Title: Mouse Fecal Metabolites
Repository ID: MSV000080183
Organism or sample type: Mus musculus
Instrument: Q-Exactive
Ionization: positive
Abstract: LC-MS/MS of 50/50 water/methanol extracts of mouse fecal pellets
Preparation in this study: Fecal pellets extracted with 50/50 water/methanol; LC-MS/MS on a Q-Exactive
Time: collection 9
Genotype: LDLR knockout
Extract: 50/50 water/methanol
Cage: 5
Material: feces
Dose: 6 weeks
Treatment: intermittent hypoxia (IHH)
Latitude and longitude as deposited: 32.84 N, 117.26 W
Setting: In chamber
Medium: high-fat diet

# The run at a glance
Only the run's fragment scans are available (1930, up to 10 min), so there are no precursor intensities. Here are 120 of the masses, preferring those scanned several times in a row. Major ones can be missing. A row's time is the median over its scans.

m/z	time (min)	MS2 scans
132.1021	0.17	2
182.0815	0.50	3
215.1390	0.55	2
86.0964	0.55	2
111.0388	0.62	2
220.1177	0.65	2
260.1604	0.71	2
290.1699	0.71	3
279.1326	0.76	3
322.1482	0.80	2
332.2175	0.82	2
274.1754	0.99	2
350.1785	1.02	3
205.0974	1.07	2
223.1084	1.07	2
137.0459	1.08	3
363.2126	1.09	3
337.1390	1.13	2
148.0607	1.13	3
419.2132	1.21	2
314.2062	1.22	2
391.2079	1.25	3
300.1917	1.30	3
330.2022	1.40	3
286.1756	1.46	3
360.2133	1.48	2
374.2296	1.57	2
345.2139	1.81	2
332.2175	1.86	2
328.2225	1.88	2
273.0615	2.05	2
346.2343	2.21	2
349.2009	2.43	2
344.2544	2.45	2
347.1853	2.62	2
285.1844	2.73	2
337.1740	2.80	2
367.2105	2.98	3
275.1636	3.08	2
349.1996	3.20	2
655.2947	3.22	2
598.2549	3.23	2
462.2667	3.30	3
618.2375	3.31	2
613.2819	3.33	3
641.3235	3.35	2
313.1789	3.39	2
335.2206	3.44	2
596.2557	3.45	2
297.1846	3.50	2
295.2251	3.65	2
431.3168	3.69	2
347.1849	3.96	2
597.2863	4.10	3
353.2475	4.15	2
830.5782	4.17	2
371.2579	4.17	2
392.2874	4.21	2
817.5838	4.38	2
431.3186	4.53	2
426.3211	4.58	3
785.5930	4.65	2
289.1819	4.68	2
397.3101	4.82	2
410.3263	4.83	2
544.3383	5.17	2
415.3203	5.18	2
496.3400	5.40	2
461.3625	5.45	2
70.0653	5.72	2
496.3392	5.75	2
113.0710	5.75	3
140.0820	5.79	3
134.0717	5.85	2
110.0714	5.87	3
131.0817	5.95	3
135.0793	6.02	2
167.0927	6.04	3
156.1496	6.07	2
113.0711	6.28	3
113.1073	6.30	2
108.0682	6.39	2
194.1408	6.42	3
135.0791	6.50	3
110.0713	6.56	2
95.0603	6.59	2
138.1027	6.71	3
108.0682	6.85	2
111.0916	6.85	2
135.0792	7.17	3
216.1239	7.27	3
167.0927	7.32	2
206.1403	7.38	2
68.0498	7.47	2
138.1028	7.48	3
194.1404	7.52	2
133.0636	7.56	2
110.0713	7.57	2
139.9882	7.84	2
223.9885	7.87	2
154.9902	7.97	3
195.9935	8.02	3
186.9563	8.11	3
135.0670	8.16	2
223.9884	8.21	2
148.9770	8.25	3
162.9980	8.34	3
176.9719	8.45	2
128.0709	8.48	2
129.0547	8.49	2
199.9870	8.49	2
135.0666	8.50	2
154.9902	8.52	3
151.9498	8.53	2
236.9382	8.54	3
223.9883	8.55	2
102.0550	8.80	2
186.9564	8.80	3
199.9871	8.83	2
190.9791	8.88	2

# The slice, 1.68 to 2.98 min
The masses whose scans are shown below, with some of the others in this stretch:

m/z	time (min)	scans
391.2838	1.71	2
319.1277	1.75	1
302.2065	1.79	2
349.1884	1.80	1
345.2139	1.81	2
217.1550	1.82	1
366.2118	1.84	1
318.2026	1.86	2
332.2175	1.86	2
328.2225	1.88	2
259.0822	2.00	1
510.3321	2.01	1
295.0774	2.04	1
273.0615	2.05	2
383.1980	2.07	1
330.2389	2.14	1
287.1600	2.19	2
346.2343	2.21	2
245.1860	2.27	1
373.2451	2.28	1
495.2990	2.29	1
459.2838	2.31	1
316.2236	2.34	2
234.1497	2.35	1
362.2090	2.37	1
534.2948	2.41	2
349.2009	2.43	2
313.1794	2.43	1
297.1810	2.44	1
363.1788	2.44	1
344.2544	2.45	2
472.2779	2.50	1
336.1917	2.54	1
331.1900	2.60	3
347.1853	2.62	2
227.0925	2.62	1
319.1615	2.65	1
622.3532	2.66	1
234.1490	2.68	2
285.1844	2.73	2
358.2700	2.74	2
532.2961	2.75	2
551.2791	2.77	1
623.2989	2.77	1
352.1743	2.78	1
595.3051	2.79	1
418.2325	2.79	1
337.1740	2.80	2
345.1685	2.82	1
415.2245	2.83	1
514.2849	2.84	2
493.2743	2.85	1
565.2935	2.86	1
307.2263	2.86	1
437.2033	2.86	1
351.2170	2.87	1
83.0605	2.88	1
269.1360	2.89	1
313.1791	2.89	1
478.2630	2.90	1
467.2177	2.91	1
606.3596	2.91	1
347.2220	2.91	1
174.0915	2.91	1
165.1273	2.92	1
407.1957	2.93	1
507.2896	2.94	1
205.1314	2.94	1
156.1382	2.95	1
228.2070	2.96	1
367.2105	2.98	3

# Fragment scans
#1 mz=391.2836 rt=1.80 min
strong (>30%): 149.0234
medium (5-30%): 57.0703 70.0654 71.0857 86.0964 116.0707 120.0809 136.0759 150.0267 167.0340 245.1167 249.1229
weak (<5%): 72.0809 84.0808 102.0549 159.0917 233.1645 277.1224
Fragments with one fitting formula: 120.0809 C8H10N+, 116.0707 C5H10NO2+, 86.0964 C5H12N+, 71.0857 C5H11+, 70.0654 C4H8N+, 57.0703 C4H9+. Often a marker: 120.0809 (phenylalanine immonium), 86.0964 (leucine or isoleucine immonium), 70.0654 (proline immonium); isomers are possible.

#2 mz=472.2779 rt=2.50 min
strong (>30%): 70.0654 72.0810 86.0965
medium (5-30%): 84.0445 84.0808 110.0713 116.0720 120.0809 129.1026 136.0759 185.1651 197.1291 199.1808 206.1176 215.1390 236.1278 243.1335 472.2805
Ion formula probably C26H38N3O5+. A better scan would help confirm this. Confidence 0.68.
Ranked candidates for C26H37N3O5 [M+H]+: COc1cc(CCC(=O)NCCCN(CCCCN)C(=O)CCc2ccc(O)cc2)ccc1O (in silico), p=0.08 | COc1cc(CCC(=O)N(CCCCN)CCCNC(=O)CCc2ccc(O)cc2)ccc1O (in silico), p=0.03 | none of these, p=0.89
Assigned peaks: 70.0654 C4H8N+ | 72.0810 C4H10N+ | 84.0445 C4H6NO+ | 84.0808 C5H10N+ | 86.0965 C5H12N+ | 110.0713 C5H8N3+ | 120.0809 C8H10N+ | 129.1026 C6H13N2O+ | 136.0759 C8H10NO+ | 185.1651 C10H21N2O+ | 197.1291 C10H17N2O2+ | 199.1808 C11H23N2O+ | 206.1176 C12H16NO2+ | 215.1390 C10H19N2O3+ | 236.1278 C13H18NO3+ | 243.1335 C11H19N2O4+ | 472.2805 C26H38N3O5+ precursor

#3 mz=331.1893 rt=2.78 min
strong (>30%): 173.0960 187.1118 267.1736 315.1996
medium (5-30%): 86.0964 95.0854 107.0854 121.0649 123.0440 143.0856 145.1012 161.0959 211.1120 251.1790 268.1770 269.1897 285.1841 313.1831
Mass differences fit CH2O2 to 285.1841, CH2O2 + H2O to 267.1736. Fragments with one fitting formula: 145.1012 C11H13+, 143.0856 C11H11+, 107.0854 C8H11+, 95.0854 C7H11+, 86.0964 C5H12N+. Often a marker: 86.0964 (leucine or isoleucine immonium); isomers are possible.

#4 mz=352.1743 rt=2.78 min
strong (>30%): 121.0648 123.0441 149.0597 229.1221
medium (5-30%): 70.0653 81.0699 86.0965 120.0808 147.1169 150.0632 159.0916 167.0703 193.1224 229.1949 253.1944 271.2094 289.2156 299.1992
Ion formula probably C18H26NO6+. Confidence 0.55.
Assigned peaks: 70.0653 C4H8N+ | 81.0699 C6H9+ | 86.0965 C5H12N+ | 120.0808 C8H10N+ | 121.0648 C8H9O+ | 123.0441 C7H7O2+ | 147.1169 C11H15+ | 149.0597 C9H9O2+ | 167.0703 C9H11O3+ (C9H15NO3 lost) | 193.1224 C12H17O2+ (C6H9NO4 lost) | 229.1221 C15H17O2+ (C3H9NO4 lost)

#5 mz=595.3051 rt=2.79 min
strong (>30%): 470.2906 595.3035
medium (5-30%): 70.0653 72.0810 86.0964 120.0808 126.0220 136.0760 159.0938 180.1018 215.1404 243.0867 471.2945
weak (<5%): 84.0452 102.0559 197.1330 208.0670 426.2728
Fragments with one fitting formula: 136.0760 C8H10NO+, 120.0808 C8H10N+, 102.0559 C4H8NO2+, 86.0964 C5H12N+, 84.0452 C4H6NO+, 72.0810 C4H10N+, 70.0653 C4H8N+. Often a marker: 136.0760 (tyrosine immonium), 120.0808 (phenylalanine immonium), 86.0964 (leucine or isoleucine immonium); isomers are possible.

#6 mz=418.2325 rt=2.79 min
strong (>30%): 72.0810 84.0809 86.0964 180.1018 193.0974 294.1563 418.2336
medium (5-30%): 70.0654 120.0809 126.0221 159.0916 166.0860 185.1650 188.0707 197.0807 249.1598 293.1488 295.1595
Fragments with one fitting formula: 159.0916 C10H11N2+, 120.0809 C8H10N+, 86.0964 C5H12N+, 84.0809 C5H10N+, 72.0810 C4H10N+, 70.0654 C4H8N+. Often a marker: 159.0916 (tryptophan immonium), 120.0809 (phenylalanine immonium), 86.0964 (leucine or isoleucine immonium); isomers are possible. Candidate ion formulas, none certain: C22H32N3O5+ 0.22.

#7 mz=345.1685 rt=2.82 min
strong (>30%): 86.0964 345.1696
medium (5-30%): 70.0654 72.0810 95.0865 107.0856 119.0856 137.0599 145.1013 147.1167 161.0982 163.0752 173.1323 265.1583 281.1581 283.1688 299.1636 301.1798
Mass differences fit CO2 to 301.1798, CH2O2 to 299.1636. Fragments with one fitting formula: 173.1323 C13H17+, 147.1167 C11H15+, 145.1013 C11H13+, 119.0856 C9H11+, 107.0856 C8H11+, 95.0865 C7H11+, 86.0964 C5H12N+, 72.0810 C4H10N+, 70.0654 C4H8N+. Often a marker: 86.0964 (leucine or isoleucine immonium), 70.0654 (proline immonium); isomers are possible.

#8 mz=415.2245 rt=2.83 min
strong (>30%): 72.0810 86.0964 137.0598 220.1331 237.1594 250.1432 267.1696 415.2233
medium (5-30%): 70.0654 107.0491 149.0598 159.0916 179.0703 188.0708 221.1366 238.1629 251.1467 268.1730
Ion C23H31N2O5+, likely [M+H]+ of C23H30N2O5; structure open. A better scan would help confirm this. Confidence 0.72.
Ranked candidates for C23H30N2O5 [M+H]+: COc1cc(CCC(=O)NCCCCNC(=O)CCc2ccc(O)cc2)ccc1O (in silico), p=0.15 | none of these, p=0.85
Assigned peaks: 70.0654 C4H8N+ | 72.0810 C4H10N+ | 86.0964 C5H12N+ | 107.0491 C7H7O+ | 137.0598 C8H9O2+ | 149.0598 C9H9O2+ | 159.0916 C10H11N2+ | 179.0703 C10H11O3+ | 188.0708 C11H10NO2+ | 220.1331 C13H18NO2+ (C10H13NO3 lost) | 237.1594 C13H21N2O2+ (C10H10O3 lost) | 250.1432 C14H20NO3+ (C9H11NO2 lost) | 267.1696 C14H23N2O3+ (C9H8O2 lost) | 415.2233 C23H31N2O5+ precursor

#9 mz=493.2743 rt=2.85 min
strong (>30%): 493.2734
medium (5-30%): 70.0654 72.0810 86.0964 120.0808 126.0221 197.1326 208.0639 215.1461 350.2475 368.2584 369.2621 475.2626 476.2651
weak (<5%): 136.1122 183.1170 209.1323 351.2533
Mass differences fit H2O to 475.2626. Fragments with one fitting formula: 136.1122 C9H14N+, 120.0808 C8H10N+, 86.0964 C5H12N+, 72.0810 C4H10N+, 70.0654 C4H8N+. Often a marker: 120.0808 (phenylalanine immonium), 86.0964 (leucine or isoleucine immonium), 70.0654 (proline immonium); isomers are possible. Candidate ion formulas, none certain: C26H41N2O5S+ 0.28.

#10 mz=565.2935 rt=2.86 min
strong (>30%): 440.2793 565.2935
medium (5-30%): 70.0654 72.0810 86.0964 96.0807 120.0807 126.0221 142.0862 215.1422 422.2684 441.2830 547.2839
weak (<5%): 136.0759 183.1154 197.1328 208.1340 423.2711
Mass differences fit H2O to 547.2839. Fragments with one fitting formula: 120.0807 C8H10N+, 96.0807 C6H10N+, 86.0964 C5H12N+, 72.0810 C4H10N+, 70.0654 C4H8N+. Often a marker: 120.0807 (phenylalanine immonium), 86.0964 (leucine or isoleucine immonium), 70.0654 (proline immonium); isomers are possible. Candidate ion formulas, none certain: C29H45N2O7S+ 0.26.

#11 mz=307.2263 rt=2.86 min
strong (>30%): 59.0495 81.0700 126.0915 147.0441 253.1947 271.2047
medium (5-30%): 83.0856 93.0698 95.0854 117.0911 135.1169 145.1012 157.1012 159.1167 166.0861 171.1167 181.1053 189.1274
Mass differences fit 2 H2O to 271.2047, 3 H2O to 253.1947. Fragments with one fitting formula: 159.1167 C12H15+, 145.1012 C11H13+, 135.1169 C10H15+, 95.0854 C7H11+, 93.0698 C7H9+, 83.0856 C6H11+, 81.0700 C6H9+, 59.0495 C3H7O+.

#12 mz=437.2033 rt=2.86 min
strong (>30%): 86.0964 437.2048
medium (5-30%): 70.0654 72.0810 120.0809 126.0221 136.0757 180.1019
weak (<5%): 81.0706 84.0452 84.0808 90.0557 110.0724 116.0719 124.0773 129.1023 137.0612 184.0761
Appears at about the same time as scan 8, and the two masses fit one molecule, C23H30N2O5, as [M+H]+ there and [M+Na]+ here. So this ion is probably C23H30N2NaO5+.
Assigned peaks: 70.0654 C4H8N+ | 72.0810 C4H10N+ | 81.0706 C6H9+ | 84.0452 C4H6NO+ | 84.0808 C5H10N+ | 86.0964 C5H12N+ | 90.0557 C3H8NO2+ | 120.0809 C8H10N+ | 129.1023 C6H13N2O+ | 136.0757 C8H10NO+ | 180.1019 C10H14NO2+ | 184.0761 C12H10NO+ | 437.2048 C23H30N2NaO5+ precursor

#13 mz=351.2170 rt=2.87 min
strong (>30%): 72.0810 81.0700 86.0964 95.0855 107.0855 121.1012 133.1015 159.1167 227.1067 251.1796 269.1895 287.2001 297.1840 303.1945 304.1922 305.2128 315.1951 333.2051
Mass differences fit 2 H2O to 315.1951, CH2O2 to 305.2128, CH2O2 + H2O to 287.2001. Fragments with one fitting formula: 159.1167 C12H15+, 133.1015 C10H13+, 121.1012 C9H13+, 107.0855 C8H11+, 95.0855 C7H11+, 86.0964 C5H12N+, 81.0700 C6H9+, 72.0810 C4H10N+. Often a marker: 86.0964 (leucine or isoleucine immonium); isomers are possible.

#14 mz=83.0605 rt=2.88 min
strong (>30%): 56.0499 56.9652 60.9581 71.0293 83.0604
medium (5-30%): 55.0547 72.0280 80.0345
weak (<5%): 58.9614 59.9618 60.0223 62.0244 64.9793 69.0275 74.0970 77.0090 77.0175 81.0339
Composition C4H7N2+; not identified further. A better scan would help confirm this. Some main peaks are unassigned, so the spectrum may be mixed.

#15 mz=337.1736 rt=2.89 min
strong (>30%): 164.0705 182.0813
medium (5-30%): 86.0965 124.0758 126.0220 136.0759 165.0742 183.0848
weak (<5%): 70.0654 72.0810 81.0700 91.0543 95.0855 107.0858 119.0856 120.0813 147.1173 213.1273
Ion C17H25N2O5+, likely [M+H]+ of C17H24N2O5; structure open. A better scan would help confirm this. Confidence 0.70.
Assigned peaks: 86.0965 C5H12N+ | 124.0758 C7H10NO+ | 136.0759 C8H10NO+ | 164.0705 C9H10NO2+ (C8H15NO3 lost) | 182.0813 C9H12NO3+ (C8H13NO2 lost)

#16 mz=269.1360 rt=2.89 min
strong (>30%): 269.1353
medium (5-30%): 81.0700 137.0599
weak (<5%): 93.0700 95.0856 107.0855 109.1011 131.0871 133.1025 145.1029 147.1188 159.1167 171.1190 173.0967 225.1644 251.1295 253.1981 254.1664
Fragments with one fitting formula: 159.1167 C12H15+, 109.1011 C8H13+, 107.0855 C8H11+, 95.0856 C7H11+, 93.0700 C7H9+, 81.0700 C6H9+.

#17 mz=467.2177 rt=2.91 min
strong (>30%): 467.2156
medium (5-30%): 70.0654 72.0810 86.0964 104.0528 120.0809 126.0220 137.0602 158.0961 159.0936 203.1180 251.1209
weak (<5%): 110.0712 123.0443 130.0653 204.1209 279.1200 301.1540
Fragments with one fitting formula: 158.0961 C11H12N+, 130.0653 C9H8N+, 120.0809 C8H10N+, 86.0964 C5H12N+, 72.0810 C4H10N+, 70.0654 C4H8N+. Often a marker: 120.0809 (phenylalanine immonium), 86.0964 (leucine or isoleucine immonium), 70.0654 (proline immonium); isomers are possible.

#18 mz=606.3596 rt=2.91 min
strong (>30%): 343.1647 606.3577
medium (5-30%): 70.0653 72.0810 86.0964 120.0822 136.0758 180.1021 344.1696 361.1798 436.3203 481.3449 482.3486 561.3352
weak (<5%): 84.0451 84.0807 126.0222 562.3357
Fragments with one fitting formula: 86.0964 C5H12N+, 84.0807 C5H10N+, 84.0451 C4H6NO+, 72.0810 C4H10N+, 70.0653 C4H8N+. Often a marker: 70.0653 (proline immonium); isomers are possible.

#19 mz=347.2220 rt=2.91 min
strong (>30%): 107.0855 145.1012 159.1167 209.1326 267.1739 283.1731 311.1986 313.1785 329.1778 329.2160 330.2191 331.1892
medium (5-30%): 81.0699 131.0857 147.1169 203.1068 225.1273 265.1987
Ion C21H31O4+, likely [M+H]+ of C21H30O4; structure open. Confidence 0.82.
Assigned peaks: 81.0699 C6H9+ | 107.0855 C8H11+ | 131.0857 C10H11+ | 145.1012 C11H13+ | 147.1169 C11H15+ | 159.1167 C12H15+ (C9H16O4 lost) | 203.1068 C13H15O2+ (C8H16O2 lost) | 267.1739 C19H23O+ | 311.1986 C21H27O2+ (2 H2O lost) | 313.1785 C20H25O3+ | 331.1892 C20H27O4+ (CH4 lost)

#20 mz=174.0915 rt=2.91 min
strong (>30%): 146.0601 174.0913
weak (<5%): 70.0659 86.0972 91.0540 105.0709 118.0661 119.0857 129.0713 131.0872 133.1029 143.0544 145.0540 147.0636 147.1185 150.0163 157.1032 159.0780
Ion C11H12NO+, likely [M+H]+ of C11H11NO; structure open. Confidence 0.86.
Assigned peaks: 91.0540 C7H7+ (C4H5NO lost) | 119.0857 C9H11+ (C2HNO lost) | 146.0601 C9H8NO+ (C2H4 lost) | 174.0913 C11H12NO+ precursor

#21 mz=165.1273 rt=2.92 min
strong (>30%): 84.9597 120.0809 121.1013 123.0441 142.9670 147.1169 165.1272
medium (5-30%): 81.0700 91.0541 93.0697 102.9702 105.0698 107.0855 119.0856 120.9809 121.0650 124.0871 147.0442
Mass differences fit H2O to 147.1169, C2H6O to 119.0856. Fragments with one fitting formula: 147.1169 C11H15+, 121.1013 C9H13+, 120.0809 C8H10N+, 119.0856 C9H11+, 107.0855 C8H11+, 105.0698 C8H9+, 93.0697 C7H9+, 91.0541 C7H7+, 81.0700 C6H9+. Often a marker: 120.0809 (phenylalanine immonium), 91.0541 (benzyl or tropylium); isomers are possible.

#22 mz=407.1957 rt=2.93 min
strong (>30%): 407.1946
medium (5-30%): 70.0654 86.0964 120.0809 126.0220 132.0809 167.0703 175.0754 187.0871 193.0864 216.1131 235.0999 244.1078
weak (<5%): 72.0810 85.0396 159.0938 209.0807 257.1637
Ion C22H28N2NaO4+, likely [M+Na]+ of C22H28N2O4; structure open. Another ion of the same compound would help confirm this. Confidence 0.83.
Assigned peaks: 70.0654 C4H8N+ | 72.0810 C4H10N+ | 85.0396 C3H5N2O+ | 86.0964 C5H12N+ | 120.0809 C8H10N+ | 132.0809 C9H10N+ | 167.0703 C9H11O3+ | 175.0754 C11H11O2+ | 187.0871 C11H11N2O+ | 193.0864 C11H13O3+ | 209.0807 C11H13O4+ (C11H15N2Na lost) | 216.1131 C12H17NaO2+• | 235.0999 C16H13NO+• | 244.1078 C13H17NaO3+• | 407.1946 C22H28N2NaO4+ precursor

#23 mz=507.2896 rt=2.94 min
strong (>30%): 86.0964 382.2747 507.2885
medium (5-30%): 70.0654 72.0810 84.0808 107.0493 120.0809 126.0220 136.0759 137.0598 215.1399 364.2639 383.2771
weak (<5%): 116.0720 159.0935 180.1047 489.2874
Fragments with one fitting formula: 120.0809 C8H10N+, 86.0964 C5H12N+, 84.0808 C5H10N+, 72.0810 C4H10N+, 70.0654 C4H8N+. Often a marker: 120.0809 (phenylalanine immonium), 86.0964 (leucine or isoleucine immonium), 84.0808 (lysine or pipecolate immonium); isomers are possible.

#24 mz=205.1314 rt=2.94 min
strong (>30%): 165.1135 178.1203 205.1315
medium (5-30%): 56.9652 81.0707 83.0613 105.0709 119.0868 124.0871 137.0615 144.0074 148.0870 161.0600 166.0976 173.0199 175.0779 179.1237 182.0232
Ion formula probably C10H18N2NaO+. A better scan would help confirm this. Confidence 0.83.
Assigned peaks: 81.0707 C6H9+ (C4H9N2NaO lost) | 83.0613 C4H7N2+ (C6H11NaO lost) | 105.0709 C8H9+ | 178.1203 C9H17NNaO+ (HCN lost) | 205.1315 C10H18N2NaO+ precursor

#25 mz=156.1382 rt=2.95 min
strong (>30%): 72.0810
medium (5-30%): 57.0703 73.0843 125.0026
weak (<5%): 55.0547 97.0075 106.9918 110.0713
Ion C9H18NO+, likely [M+H]+ of C9H17NO; structure open. Confidence 0.80.
Assigned peaks: 57.0703 C4H9+ (C5H9NO lost) | 72.0810 C4H10N+ (C5H8O lost)

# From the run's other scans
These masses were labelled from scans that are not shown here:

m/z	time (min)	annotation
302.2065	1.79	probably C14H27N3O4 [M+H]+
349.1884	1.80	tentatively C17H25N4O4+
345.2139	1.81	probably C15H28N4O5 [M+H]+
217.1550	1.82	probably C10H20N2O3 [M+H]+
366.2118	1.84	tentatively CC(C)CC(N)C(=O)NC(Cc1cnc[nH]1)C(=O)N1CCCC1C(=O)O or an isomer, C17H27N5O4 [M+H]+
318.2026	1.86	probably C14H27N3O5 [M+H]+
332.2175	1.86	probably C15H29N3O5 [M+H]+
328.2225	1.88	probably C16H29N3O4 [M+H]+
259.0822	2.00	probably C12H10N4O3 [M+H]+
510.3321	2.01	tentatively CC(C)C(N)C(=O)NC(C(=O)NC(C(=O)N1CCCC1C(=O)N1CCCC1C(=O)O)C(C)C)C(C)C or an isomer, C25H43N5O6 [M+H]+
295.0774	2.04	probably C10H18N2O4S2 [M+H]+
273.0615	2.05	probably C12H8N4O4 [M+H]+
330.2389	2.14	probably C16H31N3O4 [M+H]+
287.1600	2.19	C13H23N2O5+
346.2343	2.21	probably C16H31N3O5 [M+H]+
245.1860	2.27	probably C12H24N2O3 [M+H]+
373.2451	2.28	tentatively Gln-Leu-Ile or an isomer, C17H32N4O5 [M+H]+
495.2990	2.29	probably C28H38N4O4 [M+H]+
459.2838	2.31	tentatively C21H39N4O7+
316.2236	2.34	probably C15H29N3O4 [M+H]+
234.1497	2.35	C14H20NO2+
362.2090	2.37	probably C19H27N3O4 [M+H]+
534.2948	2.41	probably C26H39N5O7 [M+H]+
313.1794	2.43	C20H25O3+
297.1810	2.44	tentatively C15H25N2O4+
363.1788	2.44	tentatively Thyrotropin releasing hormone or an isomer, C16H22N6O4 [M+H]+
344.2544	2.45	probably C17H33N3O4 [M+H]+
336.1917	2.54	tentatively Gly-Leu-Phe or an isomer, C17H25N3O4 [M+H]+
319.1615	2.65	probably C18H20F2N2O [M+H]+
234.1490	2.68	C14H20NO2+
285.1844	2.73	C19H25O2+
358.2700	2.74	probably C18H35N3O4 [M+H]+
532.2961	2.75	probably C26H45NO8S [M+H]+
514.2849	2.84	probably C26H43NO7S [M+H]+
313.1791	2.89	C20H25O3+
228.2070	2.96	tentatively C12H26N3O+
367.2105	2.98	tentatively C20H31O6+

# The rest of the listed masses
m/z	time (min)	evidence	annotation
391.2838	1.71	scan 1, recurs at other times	unlabelled (perhaps background, or a peak's tail)
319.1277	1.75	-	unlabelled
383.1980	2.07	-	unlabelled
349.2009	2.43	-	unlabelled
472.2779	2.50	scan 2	tentatively C26H38N3O5+
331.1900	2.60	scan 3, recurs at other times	unlabelled (perhaps background, or a peak's tail)
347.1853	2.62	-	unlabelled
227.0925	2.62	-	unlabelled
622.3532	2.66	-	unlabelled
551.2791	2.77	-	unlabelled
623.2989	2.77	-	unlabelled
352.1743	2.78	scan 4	tentatively C18H26NO6+
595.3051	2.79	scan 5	unlabelled
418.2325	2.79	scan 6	unlabelled
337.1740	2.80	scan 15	probably C17H24N2O5 [M+H]+
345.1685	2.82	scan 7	unlabelled
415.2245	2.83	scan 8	probably C23H30N2O5 [M+H]+
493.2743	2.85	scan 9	unlabelled
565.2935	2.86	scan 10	unlabelled
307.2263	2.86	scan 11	unlabelled
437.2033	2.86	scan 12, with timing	probably [M+Na]+ of the molecule that gives 415.2245 (C23H30N2O5)
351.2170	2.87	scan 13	unlabelled
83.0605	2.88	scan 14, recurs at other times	probably C4H7N2+ (the spectrum may be mixed) (perhaps background, or a peak's tail)
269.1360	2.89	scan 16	unlabelled
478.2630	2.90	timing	probably [M+H-2H2O]+ of the molecule that gives 514.2849 (C26H43NO7S)
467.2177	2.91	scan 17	unlabelled
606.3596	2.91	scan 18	unlabelled
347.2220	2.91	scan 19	probably C21H30O4 [M+H]+
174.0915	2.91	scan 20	probably C11H11NO [M+H]+
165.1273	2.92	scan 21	unlabelled
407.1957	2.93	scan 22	probably C22H28N2O4 [M+Na]+
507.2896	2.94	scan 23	unlabelled
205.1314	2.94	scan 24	tentatively C10H18N2NaO+
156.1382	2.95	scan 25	probably C9H17NO [M+H]+

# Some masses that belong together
- At 2.83 min, 2 masses probably come from one molecule, C23H30N2O5: 415.2245 [M+H]+ and 437.2033 [M+Na]+.
- At 2.84 min, 2 masses probably come from one molecule, C26H43NO7S: 514.2849 [M+H]+ and 478.2630 [M+H-2H2O]+.